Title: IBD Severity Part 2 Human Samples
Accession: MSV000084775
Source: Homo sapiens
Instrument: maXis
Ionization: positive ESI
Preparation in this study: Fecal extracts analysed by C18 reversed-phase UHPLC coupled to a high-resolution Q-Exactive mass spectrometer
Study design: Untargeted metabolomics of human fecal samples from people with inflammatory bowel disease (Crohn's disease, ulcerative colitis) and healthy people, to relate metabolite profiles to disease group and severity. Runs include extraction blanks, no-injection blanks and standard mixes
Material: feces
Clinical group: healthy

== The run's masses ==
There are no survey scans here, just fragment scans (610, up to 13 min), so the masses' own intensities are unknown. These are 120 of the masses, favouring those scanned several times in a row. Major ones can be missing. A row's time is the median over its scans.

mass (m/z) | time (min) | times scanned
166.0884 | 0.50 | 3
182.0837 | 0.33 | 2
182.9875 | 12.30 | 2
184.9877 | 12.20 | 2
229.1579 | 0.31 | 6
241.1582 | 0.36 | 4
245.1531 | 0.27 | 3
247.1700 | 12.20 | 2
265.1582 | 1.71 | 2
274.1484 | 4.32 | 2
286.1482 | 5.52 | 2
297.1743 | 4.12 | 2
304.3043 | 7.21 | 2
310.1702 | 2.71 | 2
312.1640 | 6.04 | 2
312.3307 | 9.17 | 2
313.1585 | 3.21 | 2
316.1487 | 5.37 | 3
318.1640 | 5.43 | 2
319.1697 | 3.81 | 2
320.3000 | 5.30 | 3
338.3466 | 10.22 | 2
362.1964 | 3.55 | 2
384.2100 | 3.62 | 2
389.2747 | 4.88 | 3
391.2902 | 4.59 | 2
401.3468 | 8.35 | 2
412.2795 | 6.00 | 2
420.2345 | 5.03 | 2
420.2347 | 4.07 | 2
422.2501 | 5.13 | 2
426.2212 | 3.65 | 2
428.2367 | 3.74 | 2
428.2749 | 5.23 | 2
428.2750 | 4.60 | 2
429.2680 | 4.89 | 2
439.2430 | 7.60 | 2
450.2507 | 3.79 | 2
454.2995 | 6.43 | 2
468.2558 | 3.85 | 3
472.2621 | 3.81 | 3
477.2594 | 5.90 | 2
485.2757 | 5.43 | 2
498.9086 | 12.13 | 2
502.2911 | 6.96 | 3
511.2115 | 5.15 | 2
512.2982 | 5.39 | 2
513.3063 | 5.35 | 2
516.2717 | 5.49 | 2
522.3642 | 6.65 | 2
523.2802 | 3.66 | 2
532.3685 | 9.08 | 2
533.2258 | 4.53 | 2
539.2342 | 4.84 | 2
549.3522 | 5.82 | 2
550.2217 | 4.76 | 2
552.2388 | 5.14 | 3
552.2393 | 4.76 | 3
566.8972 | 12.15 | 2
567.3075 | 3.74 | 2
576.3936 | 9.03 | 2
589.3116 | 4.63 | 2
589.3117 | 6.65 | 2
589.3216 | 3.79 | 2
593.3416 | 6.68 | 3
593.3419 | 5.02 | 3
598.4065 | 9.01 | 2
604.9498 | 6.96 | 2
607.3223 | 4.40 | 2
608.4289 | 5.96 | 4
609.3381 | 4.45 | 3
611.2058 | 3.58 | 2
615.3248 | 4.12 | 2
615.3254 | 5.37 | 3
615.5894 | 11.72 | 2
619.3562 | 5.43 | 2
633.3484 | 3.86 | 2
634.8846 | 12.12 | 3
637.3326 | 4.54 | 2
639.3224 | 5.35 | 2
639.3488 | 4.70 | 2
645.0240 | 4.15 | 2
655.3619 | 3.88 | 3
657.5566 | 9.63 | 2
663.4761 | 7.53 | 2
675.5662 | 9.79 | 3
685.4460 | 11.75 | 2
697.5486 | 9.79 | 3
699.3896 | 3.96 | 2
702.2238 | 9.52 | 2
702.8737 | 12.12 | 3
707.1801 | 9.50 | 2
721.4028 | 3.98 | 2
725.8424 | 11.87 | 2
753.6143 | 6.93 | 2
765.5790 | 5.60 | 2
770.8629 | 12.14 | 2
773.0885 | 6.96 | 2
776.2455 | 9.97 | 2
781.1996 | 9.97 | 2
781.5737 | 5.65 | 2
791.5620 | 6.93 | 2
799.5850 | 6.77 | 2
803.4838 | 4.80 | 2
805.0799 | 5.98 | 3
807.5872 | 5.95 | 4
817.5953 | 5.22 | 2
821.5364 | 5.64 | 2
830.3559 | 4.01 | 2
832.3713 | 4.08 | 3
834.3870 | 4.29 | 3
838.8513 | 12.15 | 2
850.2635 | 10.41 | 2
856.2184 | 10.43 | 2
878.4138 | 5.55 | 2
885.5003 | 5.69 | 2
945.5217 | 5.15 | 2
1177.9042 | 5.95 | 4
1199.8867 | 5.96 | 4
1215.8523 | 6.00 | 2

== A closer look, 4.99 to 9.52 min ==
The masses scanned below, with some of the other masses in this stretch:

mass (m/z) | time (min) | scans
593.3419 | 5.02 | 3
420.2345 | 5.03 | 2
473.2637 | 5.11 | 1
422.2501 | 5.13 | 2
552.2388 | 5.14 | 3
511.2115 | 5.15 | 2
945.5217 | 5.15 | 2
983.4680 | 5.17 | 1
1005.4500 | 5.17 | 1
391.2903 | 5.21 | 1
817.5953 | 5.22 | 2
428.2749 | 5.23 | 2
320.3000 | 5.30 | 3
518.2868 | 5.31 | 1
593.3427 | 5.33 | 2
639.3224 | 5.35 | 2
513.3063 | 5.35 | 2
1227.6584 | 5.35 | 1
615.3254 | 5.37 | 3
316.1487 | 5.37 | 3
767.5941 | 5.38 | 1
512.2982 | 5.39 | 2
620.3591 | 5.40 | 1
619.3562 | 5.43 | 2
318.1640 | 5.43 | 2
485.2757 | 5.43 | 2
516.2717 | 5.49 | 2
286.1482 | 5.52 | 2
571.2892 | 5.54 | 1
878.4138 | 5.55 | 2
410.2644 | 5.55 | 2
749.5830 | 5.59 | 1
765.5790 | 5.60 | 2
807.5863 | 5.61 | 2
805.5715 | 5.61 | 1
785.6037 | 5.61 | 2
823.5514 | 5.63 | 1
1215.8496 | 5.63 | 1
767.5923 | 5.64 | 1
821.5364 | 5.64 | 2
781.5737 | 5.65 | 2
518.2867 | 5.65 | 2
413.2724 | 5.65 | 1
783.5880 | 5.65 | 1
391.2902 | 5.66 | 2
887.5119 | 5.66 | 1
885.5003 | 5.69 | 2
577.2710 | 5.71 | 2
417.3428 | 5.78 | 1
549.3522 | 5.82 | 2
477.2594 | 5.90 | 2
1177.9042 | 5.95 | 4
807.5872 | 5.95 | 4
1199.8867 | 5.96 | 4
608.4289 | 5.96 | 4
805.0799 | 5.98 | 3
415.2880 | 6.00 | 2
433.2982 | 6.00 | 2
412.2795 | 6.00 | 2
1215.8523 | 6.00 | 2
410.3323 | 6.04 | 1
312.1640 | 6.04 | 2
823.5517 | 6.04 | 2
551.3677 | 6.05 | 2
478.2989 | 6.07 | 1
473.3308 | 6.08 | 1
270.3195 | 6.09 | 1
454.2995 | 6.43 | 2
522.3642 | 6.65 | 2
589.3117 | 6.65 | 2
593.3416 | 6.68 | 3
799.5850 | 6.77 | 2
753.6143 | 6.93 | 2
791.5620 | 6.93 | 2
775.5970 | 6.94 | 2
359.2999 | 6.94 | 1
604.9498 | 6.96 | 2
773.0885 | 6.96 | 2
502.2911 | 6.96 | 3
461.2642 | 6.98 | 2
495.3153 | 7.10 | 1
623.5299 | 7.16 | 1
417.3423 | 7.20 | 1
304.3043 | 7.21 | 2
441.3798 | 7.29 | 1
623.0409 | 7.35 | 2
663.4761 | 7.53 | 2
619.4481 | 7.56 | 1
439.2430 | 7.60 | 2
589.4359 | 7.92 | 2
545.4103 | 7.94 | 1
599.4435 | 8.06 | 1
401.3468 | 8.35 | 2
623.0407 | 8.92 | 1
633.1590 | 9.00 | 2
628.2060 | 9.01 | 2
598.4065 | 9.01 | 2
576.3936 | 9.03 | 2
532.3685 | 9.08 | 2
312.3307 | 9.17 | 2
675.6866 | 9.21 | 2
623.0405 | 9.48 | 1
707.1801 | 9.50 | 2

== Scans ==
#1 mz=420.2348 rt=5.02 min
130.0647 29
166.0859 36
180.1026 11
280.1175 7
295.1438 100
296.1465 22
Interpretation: Best ion formula, uncertain: C25H30N3O3+. (p = 0.61).
Peak assignments:
  130.0647 = C9H8N+
  166.0859 = C9H12NO2+
  180.1026 = C10H14NO2+

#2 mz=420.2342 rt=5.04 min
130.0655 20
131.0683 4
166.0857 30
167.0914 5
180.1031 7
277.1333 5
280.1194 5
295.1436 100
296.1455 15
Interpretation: Best ion formula, uncertain: C25H30N3O3+. (p = 0.61).
Peak assignments:
  130.0655 = C9H8N+
  166.0857 = C9H12NO2+
  180.1031 = C10H14NO2+
  277.1333 = C18H17N2O+

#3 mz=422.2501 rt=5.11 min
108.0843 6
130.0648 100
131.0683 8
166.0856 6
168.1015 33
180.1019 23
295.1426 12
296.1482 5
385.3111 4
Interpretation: Likely formula C25H31N3O3 ([M+H]+, ion C25H32N3O3+). (p = 0.86).
Peak assignments:
  130.0648 = C9H8N+
  166.0856 = C9H12NO2+
  168.1015 = C9H14NO2+
  180.1019 = C10H14NO2+
  295.1426 = C18H19N2O2+

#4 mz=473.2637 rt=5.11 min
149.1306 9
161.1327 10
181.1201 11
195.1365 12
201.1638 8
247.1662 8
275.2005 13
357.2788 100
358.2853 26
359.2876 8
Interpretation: [M+H]+ of C24H40O7S; probably Ursodeoxycholic acid 3-sulfate, CC(CCC(=O)O)C1CCC2C3C(O)CC4CC(OS(=O)(=O)O)CCC4(C)C3CCC12C or a near isomer. (p = 0.72). Likely class: Steroids and steroid derivatives.
Peak assignments:
  149.1306 = C11H17+
  161.1327 = C12H17+
  181.1201 = C11H17O2+
  195.1365 = C12H19O2+
  247.1662 = C16H23O2+
  357.2788 = C21H41O2S+

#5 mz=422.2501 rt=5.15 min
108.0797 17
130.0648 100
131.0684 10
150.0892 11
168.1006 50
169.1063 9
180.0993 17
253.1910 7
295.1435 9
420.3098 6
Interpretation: Likely formula C25H31N3O3 ([M+H]+, ion C25H32N3O3+). (p = 0.87).
Peak assignments:
  108.0797 = C7H10N+
  130.0648 = C9H8N+
  150.0892 = C9H12NO+
  168.1006 = C9H14NO2+
  180.0993 = C10H14NO2+

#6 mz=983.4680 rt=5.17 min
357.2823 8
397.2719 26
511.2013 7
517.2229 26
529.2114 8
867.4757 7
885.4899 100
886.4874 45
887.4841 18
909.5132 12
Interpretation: Best ion formula, uncertain: C48H80KO14S2+. Another ion of the same compound would help confirm this. (p = 0.88).
Peak assignments:
  357.2823 = C21H41O2S+

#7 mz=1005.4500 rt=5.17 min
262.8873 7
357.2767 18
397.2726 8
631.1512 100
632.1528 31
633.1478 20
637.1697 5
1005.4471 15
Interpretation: Best ion formula, uncertain: C48H79KNaO14S2+. Another ion of the same compound would help confirm this. (p = 0.57).
Peak assignments:
  262.8873 = C4KO9S+
  1005.4471 = C48H79KNaO14S2+ precursor

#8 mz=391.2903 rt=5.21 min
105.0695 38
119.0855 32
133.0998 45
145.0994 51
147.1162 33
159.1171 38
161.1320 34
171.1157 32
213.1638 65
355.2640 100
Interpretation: Best ion formula, uncertain: C24H39O4+. A better scan would help confirm this. (p = 0.64).
Ranked candidates for C24H38O4 [M+H]+:
  CC(CCC(=O)O)C1CCC2C3CC(=O)C4CC(O)CCC4(C)C3CCC12C: 8%
  3beta,7beta-Dihydroxychol-5-en-24-oic Acid, CC(CCC(=O)O)C1CCC2C3C(O)C=C4CC(O)CCC4(C)C3CCC12C: 3%
  not listed: 89%
Peak assignments:
  105.0695 = C8H9+
  119.0855 = C9H11+
  133.0998 = C10H13+
  145.0994 = C11H13+
  147.1162 = C11H15+
  159.1171 = C12H15+
  161.1320 = C12H17+
  171.1157 = C13H15+
  213.1638 = C16H21+
  355.2640 = C24H35O2+ loss of 2 H2O

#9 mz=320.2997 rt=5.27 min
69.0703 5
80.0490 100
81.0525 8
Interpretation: Likely formula C21H38NO ([M]+, ion C21H38NO+). (p = 0.83). Likely class: Pyridines and derivatives.
Ranked candidates for C21H38NO [M]+:
  16-pyridin-1-ium-1-ylhexadecan-1-ol, OCCCCCCCCCCCCCCCC[n+]1ccccc1: 16%
  not listed: 84%
Peak assignments:
  69.0703 = C5H9+
  80.0490 = C5H6N+

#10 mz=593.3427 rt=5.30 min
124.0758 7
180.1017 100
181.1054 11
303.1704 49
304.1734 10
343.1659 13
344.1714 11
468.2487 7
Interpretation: Likely formula C33H44N4O6 ([M+H]+, ion C33H45N4O6+). A better scan would help confirm this. (p = 0.72).
Ranked candidates for C33H44N4O6 [M+H]+:
  Urobilinogen, CCC1=C(C)C(Cc2[nH]c(Cc3[nH]c(CC4NC(=O)C(C)=C4CC)c(C)c3CCC(=O)O)c(CCC(=O)O)c2C)NC1=O: 45%
  CCC1=C(C)C(Cc2[nH]c(Cc3[nH]c(CC4NC(=O)C(CC)=C4C)c(C)c3CCC(=O)O)c(CCC(=O)O)c2C)NC1=O: 4%
  not listed: 51%
Peak assignments:
  124.0758 = C7H10NO+
  180.1017 = C10H14NO2+

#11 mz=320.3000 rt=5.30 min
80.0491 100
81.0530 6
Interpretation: Likely formula C21H38NO ([M]+, ion C21H38NO+). (p = 0.83). Likely class: Pyridines and derivatives.
Ranked candidates for C21H38NO [M]+:
  16-pyridin-1-ium-1-ylhexadecan-1-ol, OCCCCCCCCCCCCCCCC[n+]1ccccc1: 16%
  not listed: 84%
Peak assignments:
  80.0491 = C5H6N+

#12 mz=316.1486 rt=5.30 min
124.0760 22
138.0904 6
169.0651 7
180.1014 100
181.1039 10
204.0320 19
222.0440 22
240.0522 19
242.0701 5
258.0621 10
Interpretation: Probably not a sample metabolite as such: calcium adduct ion, CaC13H26NO5+. (p = 0.51)

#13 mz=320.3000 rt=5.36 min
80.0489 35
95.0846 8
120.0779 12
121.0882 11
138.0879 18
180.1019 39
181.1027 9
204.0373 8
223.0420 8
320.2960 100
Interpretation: Best ion formula, uncertain: C21H38NO+. A better scan would help confirm this.

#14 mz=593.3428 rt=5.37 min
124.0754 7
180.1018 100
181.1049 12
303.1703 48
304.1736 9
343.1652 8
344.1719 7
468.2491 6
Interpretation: Best ion formula, uncertain: C33H45N4O6+. A better scan would help confirm this. (p = 0.61).
Ranked candidates for C33H44N4O6 [M+H]+:
  Urobilinogen, CCC1=C(C)C(Cc2[nH]c(Cc3[nH]c(CC4NC(=O)C(C)=C4CC)c(C)c3CCC(=O)O)c(CCC(=O)O)c2C)NC1=O: 37%
  CCC1=C(C)C(Cc2[nH]c(Cc3[nH]c(CC4NC(=O)C(CC)=C4C)c(C)c3CCC(=O)O)c(CCC(=O)O)c2C)NC1=O: 3%
  not listed: 60%
Peak assignments:
  124.0754 = C7H10NO+
  180.1018 = C10H14NO2+
  344.1719 = C22H22N3O+

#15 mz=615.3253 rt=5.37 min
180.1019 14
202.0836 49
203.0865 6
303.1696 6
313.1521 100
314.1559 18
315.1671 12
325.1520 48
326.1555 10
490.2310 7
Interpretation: Appears at about the same time as scan 10, and together they fit one molecule, C33H44N4O6, as [M+H]+ there and [M+Na]+ here. Tentatively Urobilinogen, CCC1=C(C)C(Cc2[nH]c(Cc3[nH]c(CC4NC(=O)C(C)=C4CC)c(C)c3CCC(=O)O)c(CCC(=O)O)c2C)NC1=O (C33H44N4O6, [M+Na]+). A better scan would help confirm this. (p = 0.62).
Ranked candidates for C33H44N4O6 [M+Na]+:
  Urobilinogen, CCC1=C(C)C(Cc2[nH]c(Cc3[nH]c(CC4NC(=O)C(C)=C4CC)c(C)c3CCC(=O)O)c(CCC(=O)O)c2C)NC1=O: 62%
  CCC1=C(C)C(Cc2[nH]c(Cc3[nH]c(CC4NC(=O)C(CC)=C4C)c(C)c3CCC(=O)O)c(CCC(=O)O)c2C)NC1=O: 6%
  not listed: 32%
Peak assignments:
  180.1019 = C10H14NO2+

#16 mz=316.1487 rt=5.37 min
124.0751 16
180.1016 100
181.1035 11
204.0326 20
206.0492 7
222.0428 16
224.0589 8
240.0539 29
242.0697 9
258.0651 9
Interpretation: Probably not a sample metabolite as such: calcium adduct ion, CaC13H26NO5+. (p = 0.51)

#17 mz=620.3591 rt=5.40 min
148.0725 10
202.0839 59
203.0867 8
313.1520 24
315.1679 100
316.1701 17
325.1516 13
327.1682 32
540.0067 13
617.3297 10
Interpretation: Tentatively Stercobilinogen, CCC1C(=O)NC(Cc2[nH]c(Cc3[nH]c(CC4NC(=O)C(C)C4CC)c(C)c3CCC(=O)O)c(CCC(=O)O)c2C)C1C (C33H48N4O6, [M+Na]+). The selected precursor is its M+1 isotope peak. (p = 0.52)

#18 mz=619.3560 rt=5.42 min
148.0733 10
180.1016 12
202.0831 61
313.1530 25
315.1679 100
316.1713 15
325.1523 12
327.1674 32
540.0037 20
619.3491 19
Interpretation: Tentatively Stercobilinogen, CCC1C(=O)NC(Cc2[nH]c(Cc3[nH]c(CC4NC(=O)C(C)C4CC)c(C)c3CCC(=O)O)c(CCC(=O)O)c2C)C1C (C33H48N4O6, [M+Na]+). (p = 0.66). Likely class: Tetrapyrroles and derivatives.
Ranked candidates for C33H48N4O6 [M+Na]+:
  Stercobilinogen, CCC1C(=O)NC(Cc2[nH]c(Cc3[nH]c(CC4NC(=O)C(C)C4CC)c(C)c3CCC(=O)O)c(CCC(=O)O)c2C)C1C: 66%
  not listed: 34%
Peak assignments:
  180.1016 = C10H14NO2+
  619.3491 = C33H48N4NaO6+ precursor

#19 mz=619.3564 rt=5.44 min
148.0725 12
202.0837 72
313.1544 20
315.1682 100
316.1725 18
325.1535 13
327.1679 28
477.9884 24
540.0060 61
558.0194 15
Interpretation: Tentatively Stercobilinogen, CCC1C(=O)NC(Cc2[nH]c(Cc3[nH]c(CC4NC(=O)C(C)C4CC)c(C)c3CCC(=O)O)c(CCC(=O)O)c2C)C1C (C33H48N4O6, [M+Na]+). (p = 0.70).
Ranked candidates for C33H48N4O6 [M+Na]+:
  Stercobilinogen, CCC1C(=O)NC(Cc2[nH]c(Cc3[nH]c(CC4NC(=O)C(C)C4CC)c(C)c3CCC(=O)O)c(CCC(=O)O)c2C)C1C: 70%
  not listed: 30%

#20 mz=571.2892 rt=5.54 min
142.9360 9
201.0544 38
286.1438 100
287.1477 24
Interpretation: Best ion formula, uncertain: C34H39N2O6+. A better scan would help confirm this. (p = 0.74).
Peak assignments:
  201.0544 = C12H9O3+
  286.1438 = C17H20NO3+

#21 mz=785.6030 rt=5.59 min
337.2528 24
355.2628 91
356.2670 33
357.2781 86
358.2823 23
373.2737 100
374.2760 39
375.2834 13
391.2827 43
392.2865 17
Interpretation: Best ion formula, uncertain: C48H81O8+. (p = 0.58).
Peak assignments:
  355.2628 = C24H35O2+
  357.2781 = C24H37O2+
  373.2737 = C24H37O3+
  375.2834 = C24H39O3+
  391.2827 = C24H39O4+

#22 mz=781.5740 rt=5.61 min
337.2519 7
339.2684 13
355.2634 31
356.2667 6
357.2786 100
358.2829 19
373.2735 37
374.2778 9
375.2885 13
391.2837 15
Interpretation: Best ion formula, uncertain: C48H77O8+. A better scan would help confirm this. (p = 0.82).
Ranked candidates for C24H38O4 [2M+H]+:
  3a,7k-chenodeoxy-cholic-acid, CC(CCC(=O)O)C1CCC2C3C(=O)CC4CC(O)CCC4(C)C3CCC12C: 25%
  3beta-Hydroxy-11-oxo-5beta-cholan-24-oic Acid, CC(CCC(=O)O)C1CCC2C3CCC4CC(O)CCC4(C)C3C(=O)CC12C: 11%
  CC(CCC(=O)O)C1CCC2C3CC(=O)C4CC(O)CCC4(C)C3CCC12C: 8%
  12alpha-hydroxy-3-oxo-5beta-cholan-24-oate, CC(CCC(=O)O)C1CCC2C3CCC4CC(=O)CCC4(C)C3CC(O)C12C: 3%
  not listed: 53%
Peak assignments:
  337.2519 = C24H33O+
  339.2684 = C24H35O+
  355.2634 = C24H35O2+
  357.2786 = C24H37O2+
  373.2735 = C24H37O3+
  375.2885 = C24H39O3+
  391.2837 = C24H39O4+

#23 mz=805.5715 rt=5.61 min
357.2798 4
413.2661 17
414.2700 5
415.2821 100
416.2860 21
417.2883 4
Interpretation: Best ion formula, uncertain: C48H78NaO8+. (p = 0.64). Likely class: Steroids and steroid derivatives.
Ranked candidates for C48H78O8 [M+Na]+:
  CC(CCC(=O)OC1CCC2(C)C(C1)CC(O)C1C2CC(O)C2(C)C(C(C)CCC(=O)O)CCC12)C1CCC2C3CCC4CC(O)CCC4(C)C3CC(O)C12C: 13%
  CC(CCC(=O)OC1CCC2(C)C(C1)CC(O)C1C2CC(O)C2(C)C(C(C)CCC(=O)O)CCC12)C1CCC2C3C(O)CC4CC(O)CCC4(C)C3CCC12C: 11%
  not listed: 76%
Peak assignments:
  357.2798 = C24H37O2+

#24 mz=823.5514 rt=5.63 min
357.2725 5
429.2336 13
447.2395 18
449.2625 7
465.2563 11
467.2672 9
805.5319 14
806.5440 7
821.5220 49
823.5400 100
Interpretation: The ion is C48H80KO8+. Another ion of the same compound would help confirm this. (p = 0.95).
Peak assignments:
  429.2336 = C24H38KO4+
  465.2563 = C24H42KO6+
  805.5319 = C48H78KO7+ loss of H2O
  823.5400 = C48H80KO8+ precursor

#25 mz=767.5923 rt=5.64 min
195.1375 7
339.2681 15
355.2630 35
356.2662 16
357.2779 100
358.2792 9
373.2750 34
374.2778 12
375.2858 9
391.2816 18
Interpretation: [M+H]+ of C48H78O7; a weak lead is CC(CCC(=O)OC1CCC2(C)C(C1)CC(O)C1C2CCC2(C)C(C(C)CCC(=O)O)CCC12)C1CCC2C3C(O)CC4CC(O)CCC4(C)C3CCC12C or something close to it. (p = 0.52).
Ranked candidates for C48H78O7 [M+H]+:
  CC(CCC(=O)OC1CCC2(C)C(CCC3C2CC(O)C2(C)C(C(C)CCC(=O)O)CCC32)C1)C1CCC2C3CCC4CC(O)CCC4(C)C3CC(O)C12C: 10%
  CC(CCC(=O)OC1CCC2(C)C(C1)CC(O)C1C2CCC2(C)C(C(C)CCC(=O)O)CCC12)C1CCC2C3C(O)CC4CC(O)CCC4(C)C3CCC12C: 10%
  CC(CCC(=O)O)C1CCC2C3C(O)CC4CC(OC(=O)CCC(C)C5CCC6C7CCC8CC(O)CCC8(C)C7CC(O)C56C)CCC4(C)C3CCC12C: 4%
  CC(CCC(=O)OC1CCC2(C)C(CCC3C2CC(O)C2(C)C(C(C)CCC(=O)O)CCC32)C1)C1CCC2C3C(O)CC4CC(O)CCC4(C)C3CCC12C: 3%
  not listed: 73%
Peak assignments:
  195.1375 = C12H19O2+
  339.2681 = C24H35O+
  355.2630 = C24H35O2+
  357.2779 = C24H37O2+
  373.2750 = C24H37O3+
  375.2858 = C24H39O3+
  391.2816 = C24H39O4+

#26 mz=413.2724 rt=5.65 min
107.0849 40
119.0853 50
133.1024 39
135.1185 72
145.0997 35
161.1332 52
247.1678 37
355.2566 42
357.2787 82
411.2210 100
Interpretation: Best ion formula, uncertain: C24H38NaO4+. (p = 0.87). Likely class: Steroids and steroid derivatives. Another ion of the same compound would help confirm this.
Peak assignments:
  107.0849 = C8H11+
  119.0853 = C9H11+
  161.1332 = C12H17+
  355.2566 = C22H36NaO2+ loss of C2H2O2

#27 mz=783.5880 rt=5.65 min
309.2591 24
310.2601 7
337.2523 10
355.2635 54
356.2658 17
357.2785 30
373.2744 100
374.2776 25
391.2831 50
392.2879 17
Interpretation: Best ion formula, uncertain: C48H79O8+. A better scan would help confirm this. (p = 0.61).
Ranked candidates for C48H78O8 [M+H]+:
  CC(CCC(=O)O)C1CCC2C3C(O)CC4CC(OC(=O)CCC(C)C5CCC6C7C(O)CC8CC(O)CCC8(C)C7CC(O)C56C)CCC4(C)C3CCC12C: 20%
  CC(CCC(=O)OC1CCC2(C)C(C1)CC(O)C1C2CC(O)C2(C)C(C(C)CCC(=O)O)CCC12)C1CCC2C3CCC4CC(O)CCC4(C)C3CC(O)C12C: 5%
  CC(CCC(=O)OC1CCC2(C)C(C1)CC(O)C1C2CC(O)C2(C)C(C(C)CCC(=O)O)CCC12)C1CCC2C3C(O)CC4CC(O)CCC4(C)C3CCC12C: 4%
  not listed: 71%
Peak assignments:
  309.2591 = C23H33+
  337.2523 = C24H33O+
  355.2635 = C24H35O2+
  357.2785 = C24H37O2+
  373.2744 = C24H37O3+
  391.2831 = C24H39O4+

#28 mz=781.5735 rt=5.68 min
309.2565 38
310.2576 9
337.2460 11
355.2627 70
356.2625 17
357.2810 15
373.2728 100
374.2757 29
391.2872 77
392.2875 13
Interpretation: Best ion formula, uncertain: C48H77O8+. A better scan would help confirm this. (p = 0.76).
Peak assignments:
  309.2565 = C23H33+
  355.2627 = C24H35O2+
  357.2810 = C24H37O2+
  373.2728 = C24H37O3+

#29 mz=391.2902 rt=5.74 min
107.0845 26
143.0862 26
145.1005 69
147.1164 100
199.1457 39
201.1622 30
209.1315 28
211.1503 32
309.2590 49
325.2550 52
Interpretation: [M+H]+ of C24H38O4; probably 12-Ketolithocholic acid, CC(CCC(=O)O)C1CCC2C3CCC4CC(O)CCC4(C)C3CC(=O)C12C or a near isomer. (p = 0.86).
Ranked candidates for C24H38O4 [M+H]+:
  12-Ketolithocholic acid, CC(CCC(=O)O)C1CCC2C3CCC4CC(O)CCC4(C)C3CC(=O)C12C: 49%
  7beta-Hydroxy-12-oxo-5beta-cholan-24-oic Acid, CC(CCC(=O)O)C1CCC2C3C(O)CC4CCCCC4(C)C3CC(=O)C12C: 4%
  not listed: 47%
Peak assignments:
  107.0845 = C8H11+
  143.0862 = C11H11+
  145.1005 = C11H13+
  147.1164 = C11H15+
  199.1457 = C15H19+
  201.1622 = C15H21+
  209.1315 = C16H17+
  309.2590 = C23H33+

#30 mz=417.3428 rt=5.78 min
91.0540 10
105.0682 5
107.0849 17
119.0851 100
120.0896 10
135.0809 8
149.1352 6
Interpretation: Best ion formula, uncertain: C27H45O3+. A better scan would help confirm this. (p = 0.87).
Ranked candidates for C27H44O3 [M+H]+:
  Secalciferol, C=C1CCC(O)CC1=CC=C1CCCC2(C)C1CCC2C(C)CCC(O)C(C)(C)O: 29%
  Tigogenin, CC1CCC2(OC1)OC1CC3C4CCC5CC(O)CCC5(C)C4CCC3(C)C1C2C: 12%
  CC1=C(CCC(C)CO)OC2CC3C4CCC5CC(O)CCC5(C)C4CCC3(C)C12: 12%
  CC1COC(C2OC3CC4C5CCC6CC(O)CCC6(C)C5CCC4(C)C3C2C)C1: 4%
  not listed: 43%
Peak assignments:
  91.0540 = C7H7+
  105.0682 = C8H9+
  107.0849 = C8H11+
  119.0851 = C9H11+
  135.0809 = C9H11O+

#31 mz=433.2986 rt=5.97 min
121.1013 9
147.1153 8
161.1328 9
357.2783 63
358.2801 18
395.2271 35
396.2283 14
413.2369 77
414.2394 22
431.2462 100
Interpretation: Best ion formula, uncertain: C24H42NaO5+. Another ion of the same compound would help confirm this. Some main peaks are unassigned, so the spectrum may be mixed.

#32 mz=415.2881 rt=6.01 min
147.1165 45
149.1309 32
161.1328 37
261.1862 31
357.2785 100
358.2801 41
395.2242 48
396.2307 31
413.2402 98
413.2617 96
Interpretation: [M+Na]+ of C24H40O4; probably Deoxycholic acid, CC(CCC(=O)O)C1CCC2C3CCC4CC(O)CCC4(C)C3CC(O)C12C or a near isomer. A better scan would help confirm this. (p = 0.78).
Ranked candidates for C24H40O4 [M+Na]+:
  Deoxycholic acid, CC(CCC(=O)O)C1CCC2C3CCC4CC(O)CCC4(C)C3CC(O)C12C: 37%
  CC(CCC(=O)O)C1CCC2C3CCC4CC(O)CCC4(C)C3C(O)CC12C: 5%
  ChenoDeoxyCholic acid, CC(CCC(=O)O)C1CCC2C3C(O)CC4CC(O)CCC4(C)C3CCC12C: 4%
  CC(CCC(=O)O)C1CC(O)C2C3CCC4CC(O)CCC4(C)C3CCC12C: 3%
  not listed: 51%
Peak assignments:
  147.1165 = C11H15+
  161.1328 = C12H17+
  261.1862 = C17H25O2+

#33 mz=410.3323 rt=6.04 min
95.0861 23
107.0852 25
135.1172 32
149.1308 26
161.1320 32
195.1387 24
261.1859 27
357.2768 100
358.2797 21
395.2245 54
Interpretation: Elutes with scan 32, and together they fit one molecule, C24H40O4, as [M+Na]+ there and [M+NH4]+ here. [M+NH4]+ of C24H40O4; probably Deoxycholic acid, CC(CCC(=O)O)C1CCC2C3CCC4CC(O)CCC4(C)C3CC(O)C12C or a near isomer. (p = 0.73). Likely class: Steroids and steroid derivatives. A better scan would help confirm this.
Ranked candidates for C24H40O4 [M+NH4]+:
  Deoxycholic acid, CC(CCC(=O)O)C1CCC2C3CCC4CC(O)CCC4(C)C3CC(O)C12C: 10%
  Hyodeoxycholic acid, CC(CCC(=O)O)C1CCC2C3CC(O)C4CC(O)CCC4(C)C3CCC12C: 7%
  CC1CCC2(C)C(C1)CC(O)C1C3CCC(C(C)CCC(=O)O)C3C(O)CC12: 7%
  CC(CCC(=O)O)C1CCC2C3CCC4CCC(O)C(O)C4(C)C3CCC12C: 6%
  CC(CCC(=O)O)C1CCC2C3CCC4CC(O)CCC4(C)C3C(O)CC12C: 6%
  not listed: 64%
Peak assignments:
  95.0861 = C7H11+
  107.0852 = C8H11+
  135.1172 = C10H15+
  149.1308 = C11H17+
  161.1320 = C12H17+
  195.1387 = C12H19O2+
  357.2768 = C24H37O2+ loss of 2 H2O + NH3

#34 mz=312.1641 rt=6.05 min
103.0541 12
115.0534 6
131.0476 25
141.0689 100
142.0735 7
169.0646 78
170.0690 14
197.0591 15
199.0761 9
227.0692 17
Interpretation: Best ion formula, uncertain: C16H26NO3S+. (p = 0.63).
Peak assignments:
  103.0541 = C8H7+
  115.0534 = C9H7+
  131.0476 = C9H7O+
  141.0689 = C11H9+
  169.0646 = C12H9O+
  199.0761 = C10H15O2S+

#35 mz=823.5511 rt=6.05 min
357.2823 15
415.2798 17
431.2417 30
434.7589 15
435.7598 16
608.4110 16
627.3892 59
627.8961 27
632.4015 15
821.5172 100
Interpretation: Best ion formula, uncertain: C48H80KO8+. Another ion of the same compound would help confirm this.

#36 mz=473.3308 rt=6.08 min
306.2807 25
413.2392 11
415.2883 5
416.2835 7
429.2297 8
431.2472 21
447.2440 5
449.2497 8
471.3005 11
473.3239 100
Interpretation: Best ion formula, uncertain: C27H46NaO5+. A better scan would help confirm this.

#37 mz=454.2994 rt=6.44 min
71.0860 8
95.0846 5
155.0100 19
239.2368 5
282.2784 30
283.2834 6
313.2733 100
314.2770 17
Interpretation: Probably LPE 16:0, C21H44NO7P, as [M+H]+. (p = 0.83).
Peak assignments:
  71.0860 = C5H11+
  95.0846 = C7H11+
  239.2368 = C16H31O+
  282.2784 = C18H36NO+
  313.2733 = C19H37O3+

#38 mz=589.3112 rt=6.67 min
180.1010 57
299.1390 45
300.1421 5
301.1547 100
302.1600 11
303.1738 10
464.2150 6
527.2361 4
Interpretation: Likely formula C33H40N4O6 ([M+H]+, ion C33H41N4O6+). (p = 0.94). Likely class: Tetrapyrroles and derivatives.
Peak assignments:
  180.1010 = C10H14NO2+
  303.1738 = C22H23O+

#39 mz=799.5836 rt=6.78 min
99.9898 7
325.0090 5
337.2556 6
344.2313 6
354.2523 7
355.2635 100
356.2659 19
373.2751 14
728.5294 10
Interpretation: Best ion formula, uncertain: C48H79O9+. A better scan would help confirm this. (p = 0.59).
Ranked candidates for C48H78O9 [M+H]+:
  CC(CCC(=O)OC1CCC2(C)C(C1)CC(O)C1C2CC(O)C2(C)C(C(C)CCC(=O)O)CCC12)C1CCC2C3C(O)CC4CC(O)CCC4(C)C3CC(O)C12C: 21%
  CC(CCC(=O)OC(=O)CCC(C)C1CCC2C3C(O)CC4CC(O)CCC4(C)C3CC(O)C12C)C1CCC2C3C(O)CC4CC(O)CCC4(C)C3CC(O)C12C: 18%
  not listed: 61%
Peak assignments:
  337.2556 = C17H37O6+
  355.2635 = C24H35O2+
  373.2751 = C24H37O3+

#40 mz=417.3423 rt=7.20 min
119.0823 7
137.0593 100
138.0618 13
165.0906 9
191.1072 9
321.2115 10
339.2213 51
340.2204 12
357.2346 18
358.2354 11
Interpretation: Likely formula C27H44O3 ([M+H]+, ion C27H45O3+). Some main peaks are unassigned, so the spectrum may be mixed.

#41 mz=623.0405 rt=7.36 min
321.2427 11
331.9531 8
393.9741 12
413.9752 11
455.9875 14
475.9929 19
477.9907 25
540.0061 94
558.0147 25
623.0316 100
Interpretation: Reads as inorganic or metal-containing ion. A better scan would help confirm this. (p = 0.77)

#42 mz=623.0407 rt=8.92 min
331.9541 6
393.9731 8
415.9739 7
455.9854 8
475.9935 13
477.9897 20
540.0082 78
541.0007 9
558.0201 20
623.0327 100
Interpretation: Reads as inorganic or metal-containing ion. A better scan would help confirm this. (p = 0.76)

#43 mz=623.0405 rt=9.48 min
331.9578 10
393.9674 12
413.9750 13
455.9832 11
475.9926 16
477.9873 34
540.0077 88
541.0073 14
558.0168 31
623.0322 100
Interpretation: Reads as inorganic or metal-containing ion. (p = 0.80)

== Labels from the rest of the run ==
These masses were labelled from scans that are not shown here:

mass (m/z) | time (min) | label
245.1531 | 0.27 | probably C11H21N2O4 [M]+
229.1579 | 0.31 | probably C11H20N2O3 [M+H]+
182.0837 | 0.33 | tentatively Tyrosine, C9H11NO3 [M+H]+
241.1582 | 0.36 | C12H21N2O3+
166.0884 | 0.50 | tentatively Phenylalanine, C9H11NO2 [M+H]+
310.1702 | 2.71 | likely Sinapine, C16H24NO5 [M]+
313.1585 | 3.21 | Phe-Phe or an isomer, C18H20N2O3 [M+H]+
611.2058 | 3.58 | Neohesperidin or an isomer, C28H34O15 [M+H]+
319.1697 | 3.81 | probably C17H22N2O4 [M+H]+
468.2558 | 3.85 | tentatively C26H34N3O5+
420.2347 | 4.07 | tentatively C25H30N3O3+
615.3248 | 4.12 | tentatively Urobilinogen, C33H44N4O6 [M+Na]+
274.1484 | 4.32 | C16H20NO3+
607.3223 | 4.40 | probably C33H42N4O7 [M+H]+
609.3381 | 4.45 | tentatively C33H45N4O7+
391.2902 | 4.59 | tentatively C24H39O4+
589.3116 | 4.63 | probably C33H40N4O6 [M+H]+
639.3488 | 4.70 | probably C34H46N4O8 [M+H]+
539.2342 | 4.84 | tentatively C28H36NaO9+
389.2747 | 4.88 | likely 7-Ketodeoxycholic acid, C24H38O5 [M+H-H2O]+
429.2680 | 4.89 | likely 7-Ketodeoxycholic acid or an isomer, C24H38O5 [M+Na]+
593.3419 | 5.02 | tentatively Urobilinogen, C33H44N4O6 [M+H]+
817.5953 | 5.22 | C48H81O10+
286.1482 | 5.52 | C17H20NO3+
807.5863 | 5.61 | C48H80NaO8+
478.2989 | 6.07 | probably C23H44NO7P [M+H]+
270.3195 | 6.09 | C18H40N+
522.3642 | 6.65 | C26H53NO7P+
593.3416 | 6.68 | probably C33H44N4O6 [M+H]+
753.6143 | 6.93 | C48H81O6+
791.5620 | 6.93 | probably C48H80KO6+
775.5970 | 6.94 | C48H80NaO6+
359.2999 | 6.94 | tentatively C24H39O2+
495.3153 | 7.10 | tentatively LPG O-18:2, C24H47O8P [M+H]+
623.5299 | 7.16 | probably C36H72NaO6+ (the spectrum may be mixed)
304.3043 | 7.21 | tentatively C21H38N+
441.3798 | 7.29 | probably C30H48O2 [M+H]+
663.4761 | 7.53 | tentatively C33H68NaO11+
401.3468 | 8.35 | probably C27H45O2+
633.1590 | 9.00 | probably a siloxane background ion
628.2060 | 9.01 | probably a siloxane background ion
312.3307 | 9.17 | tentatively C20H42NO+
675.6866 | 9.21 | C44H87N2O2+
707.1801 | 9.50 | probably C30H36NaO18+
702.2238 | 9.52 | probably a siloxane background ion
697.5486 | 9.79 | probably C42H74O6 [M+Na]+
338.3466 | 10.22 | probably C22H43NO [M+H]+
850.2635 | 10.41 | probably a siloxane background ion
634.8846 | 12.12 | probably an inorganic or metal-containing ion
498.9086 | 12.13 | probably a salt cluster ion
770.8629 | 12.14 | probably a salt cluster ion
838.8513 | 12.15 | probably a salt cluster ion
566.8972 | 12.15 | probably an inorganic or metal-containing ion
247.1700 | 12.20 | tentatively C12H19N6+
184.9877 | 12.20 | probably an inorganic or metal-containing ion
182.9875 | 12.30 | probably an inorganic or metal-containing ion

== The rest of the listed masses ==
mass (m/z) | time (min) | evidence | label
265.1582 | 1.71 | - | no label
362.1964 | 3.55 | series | probably an ethoxylated polymer, one of a series with steps of C2H4O
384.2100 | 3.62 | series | probably an ethoxylated polymer, one of a series with steps of C2H4O
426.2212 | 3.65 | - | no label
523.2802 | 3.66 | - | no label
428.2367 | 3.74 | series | probably an ethoxylated polymer, one of a series with steps of C2H4O
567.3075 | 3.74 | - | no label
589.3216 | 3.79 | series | probably an ethoxylated polymer, one of a series with steps of C2H4O
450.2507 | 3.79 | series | probably an ethoxylated polymer, one of a series with steps of C2H4O
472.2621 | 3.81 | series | probably an ethoxylated polymer, one of a series with steps of C2H4O
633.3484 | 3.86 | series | probably an ethoxylated polymer, one of a series with steps of C2H4O
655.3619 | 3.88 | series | probably an ethoxylated polymer, one of a series with steps of C2H4O
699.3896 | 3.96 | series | probably an ethoxylated polymer, one of a series with steps of C2H4O
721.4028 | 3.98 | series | probably an ethoxylated polymer, one of a series with steps of C2H4O
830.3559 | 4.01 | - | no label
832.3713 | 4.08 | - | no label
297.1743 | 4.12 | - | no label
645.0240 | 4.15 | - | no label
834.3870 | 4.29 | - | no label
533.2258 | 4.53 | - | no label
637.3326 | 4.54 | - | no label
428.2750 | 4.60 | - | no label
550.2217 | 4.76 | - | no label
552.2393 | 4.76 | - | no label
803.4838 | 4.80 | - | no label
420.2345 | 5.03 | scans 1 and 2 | tentatively C25H30N3O3+
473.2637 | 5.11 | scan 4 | likely Ursodeoxycholic acid 3-sulfate or an isomer, C24H40O7S [M+H]+
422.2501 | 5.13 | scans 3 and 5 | probably C25H31N3O3 [M+H]+
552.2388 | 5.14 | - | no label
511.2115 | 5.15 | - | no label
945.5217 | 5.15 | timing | probably [2M+H]+ of the molecule that gives 473.2637 (likely Ursodeoxycholic acid 3-sulfate or an isomer)
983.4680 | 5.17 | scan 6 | tentatively C48H80KO14S2+
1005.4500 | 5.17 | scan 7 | tentatively C48H79KNaO14S2+
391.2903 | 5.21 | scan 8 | tentatively C24H39O4+
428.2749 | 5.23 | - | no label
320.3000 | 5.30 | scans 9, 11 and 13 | probably C21H38NO [M]+
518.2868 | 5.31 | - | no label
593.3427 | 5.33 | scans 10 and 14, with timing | probably [M+H]+ of the molecule that gives 615.3254 (tentatively Urobilinogen)
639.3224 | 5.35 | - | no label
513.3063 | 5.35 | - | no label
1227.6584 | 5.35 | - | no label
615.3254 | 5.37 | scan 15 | tentatively Urobilinogen, C33H44N4O6 [M+Na]+
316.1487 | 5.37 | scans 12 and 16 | probably a calcium adduct ion
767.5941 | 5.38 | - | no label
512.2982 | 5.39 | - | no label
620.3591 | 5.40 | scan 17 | perhaps an isotope peak of C33H48N4NaO6+
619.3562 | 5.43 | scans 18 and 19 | tentatively Stercobilinogen, C33H48N4O6 [M+Na]+
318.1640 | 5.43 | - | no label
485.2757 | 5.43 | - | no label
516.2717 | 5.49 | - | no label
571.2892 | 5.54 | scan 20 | tentatively C34H39N2O6+
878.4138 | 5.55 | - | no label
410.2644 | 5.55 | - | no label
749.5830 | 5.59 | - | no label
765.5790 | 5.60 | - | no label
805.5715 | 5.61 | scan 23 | tentatively C48H78NaO8+
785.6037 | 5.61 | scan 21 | tentatively C48H81O8+
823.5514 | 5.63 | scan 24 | probably C48H80KO8+
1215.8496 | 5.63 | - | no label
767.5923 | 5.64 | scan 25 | tentatively CC(CCC(=O)OC1CCC2(C)C(C1)CC(O)C1C2CCC2(C)C(C(C)CCC(=O)O)CCC12)C1CCC2C3C(O)CC4CC(O)CCC4(C)C3CCC12C or an isomer, C48H78O7 [M+H]+
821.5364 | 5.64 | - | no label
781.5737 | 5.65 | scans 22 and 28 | tentatively C48H77O8+
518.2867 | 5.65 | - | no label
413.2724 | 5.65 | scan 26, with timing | probably [M+Na]+ of the molecule that gives 391.2902 (likely 12-Ketolithocholic acid or an isomer)
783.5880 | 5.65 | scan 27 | tentatively C48H79O8+
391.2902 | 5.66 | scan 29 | likely 12-Ketolithocholic acid or an isomer, C24H38O4 [M+H]+
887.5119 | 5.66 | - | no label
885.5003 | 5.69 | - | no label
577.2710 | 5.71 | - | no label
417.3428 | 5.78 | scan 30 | tentatively C27H45O3+
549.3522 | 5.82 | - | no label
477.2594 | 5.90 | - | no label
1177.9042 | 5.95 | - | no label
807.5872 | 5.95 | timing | probably [2M+Na]+ of the molecule that gives 410.3323 (likely Deoxycholic acid or an isomer)
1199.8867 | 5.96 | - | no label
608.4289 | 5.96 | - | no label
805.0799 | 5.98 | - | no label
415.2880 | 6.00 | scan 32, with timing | probably [M+Na]+ of the molecule that gives 410.3323 (likely Deoxycholic acid or an isomer)
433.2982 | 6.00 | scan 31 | tentatively C24H42NaO5+ (the spectrum may be mixed)
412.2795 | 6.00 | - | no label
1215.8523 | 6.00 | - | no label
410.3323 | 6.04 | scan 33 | likely Deoxycholic acid or an isomer, C24H40O4 [M+NH4]+
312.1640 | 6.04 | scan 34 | tentatively C16H26NO3S+
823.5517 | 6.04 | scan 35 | tentatively C48H80KO8+
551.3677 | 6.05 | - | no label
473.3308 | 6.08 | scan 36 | tentatively C27H46NaO5+
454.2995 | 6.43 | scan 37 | likely LPE 16:0, C21H44NO7P [M+H]+
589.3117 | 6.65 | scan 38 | probably C33H40N4O6 [M+H]+
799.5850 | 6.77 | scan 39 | tentatively C48H79O9+
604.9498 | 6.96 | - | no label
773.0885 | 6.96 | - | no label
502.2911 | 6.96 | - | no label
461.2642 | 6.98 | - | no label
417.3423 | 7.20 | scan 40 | probably C27H44O3 [M+H]+ (the spectrum may be mixed)
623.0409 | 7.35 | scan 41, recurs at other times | probably an inorganic or metal-containing ion (perhaps background, or a peak's tail)
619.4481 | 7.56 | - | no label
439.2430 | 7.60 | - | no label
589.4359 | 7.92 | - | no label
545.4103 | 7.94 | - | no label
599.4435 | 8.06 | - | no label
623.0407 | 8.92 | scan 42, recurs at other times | probably an inorganic or metal-containing ion (perhaps background, or a peak's tail)
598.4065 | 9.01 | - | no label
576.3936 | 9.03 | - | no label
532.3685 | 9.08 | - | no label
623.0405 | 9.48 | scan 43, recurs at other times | probably an inorganic or metal-containing ion (perhaps background, or a peak's tail)
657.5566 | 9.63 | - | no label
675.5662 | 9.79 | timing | probably [M+H]+ of the molecule that gives 697.5486 (C42H74O6)
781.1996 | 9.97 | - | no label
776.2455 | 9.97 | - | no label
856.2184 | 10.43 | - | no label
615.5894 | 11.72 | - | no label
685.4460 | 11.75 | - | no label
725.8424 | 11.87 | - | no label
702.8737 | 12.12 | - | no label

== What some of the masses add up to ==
- At 5.11 min, 2 masses probably come from one molecule, likely Ursodeoxycholic acid 3-sulfate or an isomer (C24H40O7S): 473.2637 [M+H]+ and 945.5217 [2M+H]+.
- At 5.37 min, 2 masses probably come from one molecule, tentatively Urobilinogen (C33H44N4O6): 615.3254 [M+Na]+ and 593.3427 [M+H]+.
- At 5.66 min, 2 masses probably come from one molecule, likely 12-Ketolithocholic acid or an isomer (C24H38O4): 391.2902 [M+H]+ and 413.2724 [M+Na]+.
- At 6.04 min, 3 masses probably come from one molecule, likely Deoxycholic acid or an isomer (C24H40O4): 410.3323 [M+NH4]+, 415.2880 [M+Na]+ and 807.5872 [2M+Na]+.
- At 9.79 min, 2 masses probably come from one molecule, C42H74O6: 697.5486 [M+Na]+ and 675.5662 [M+H]+.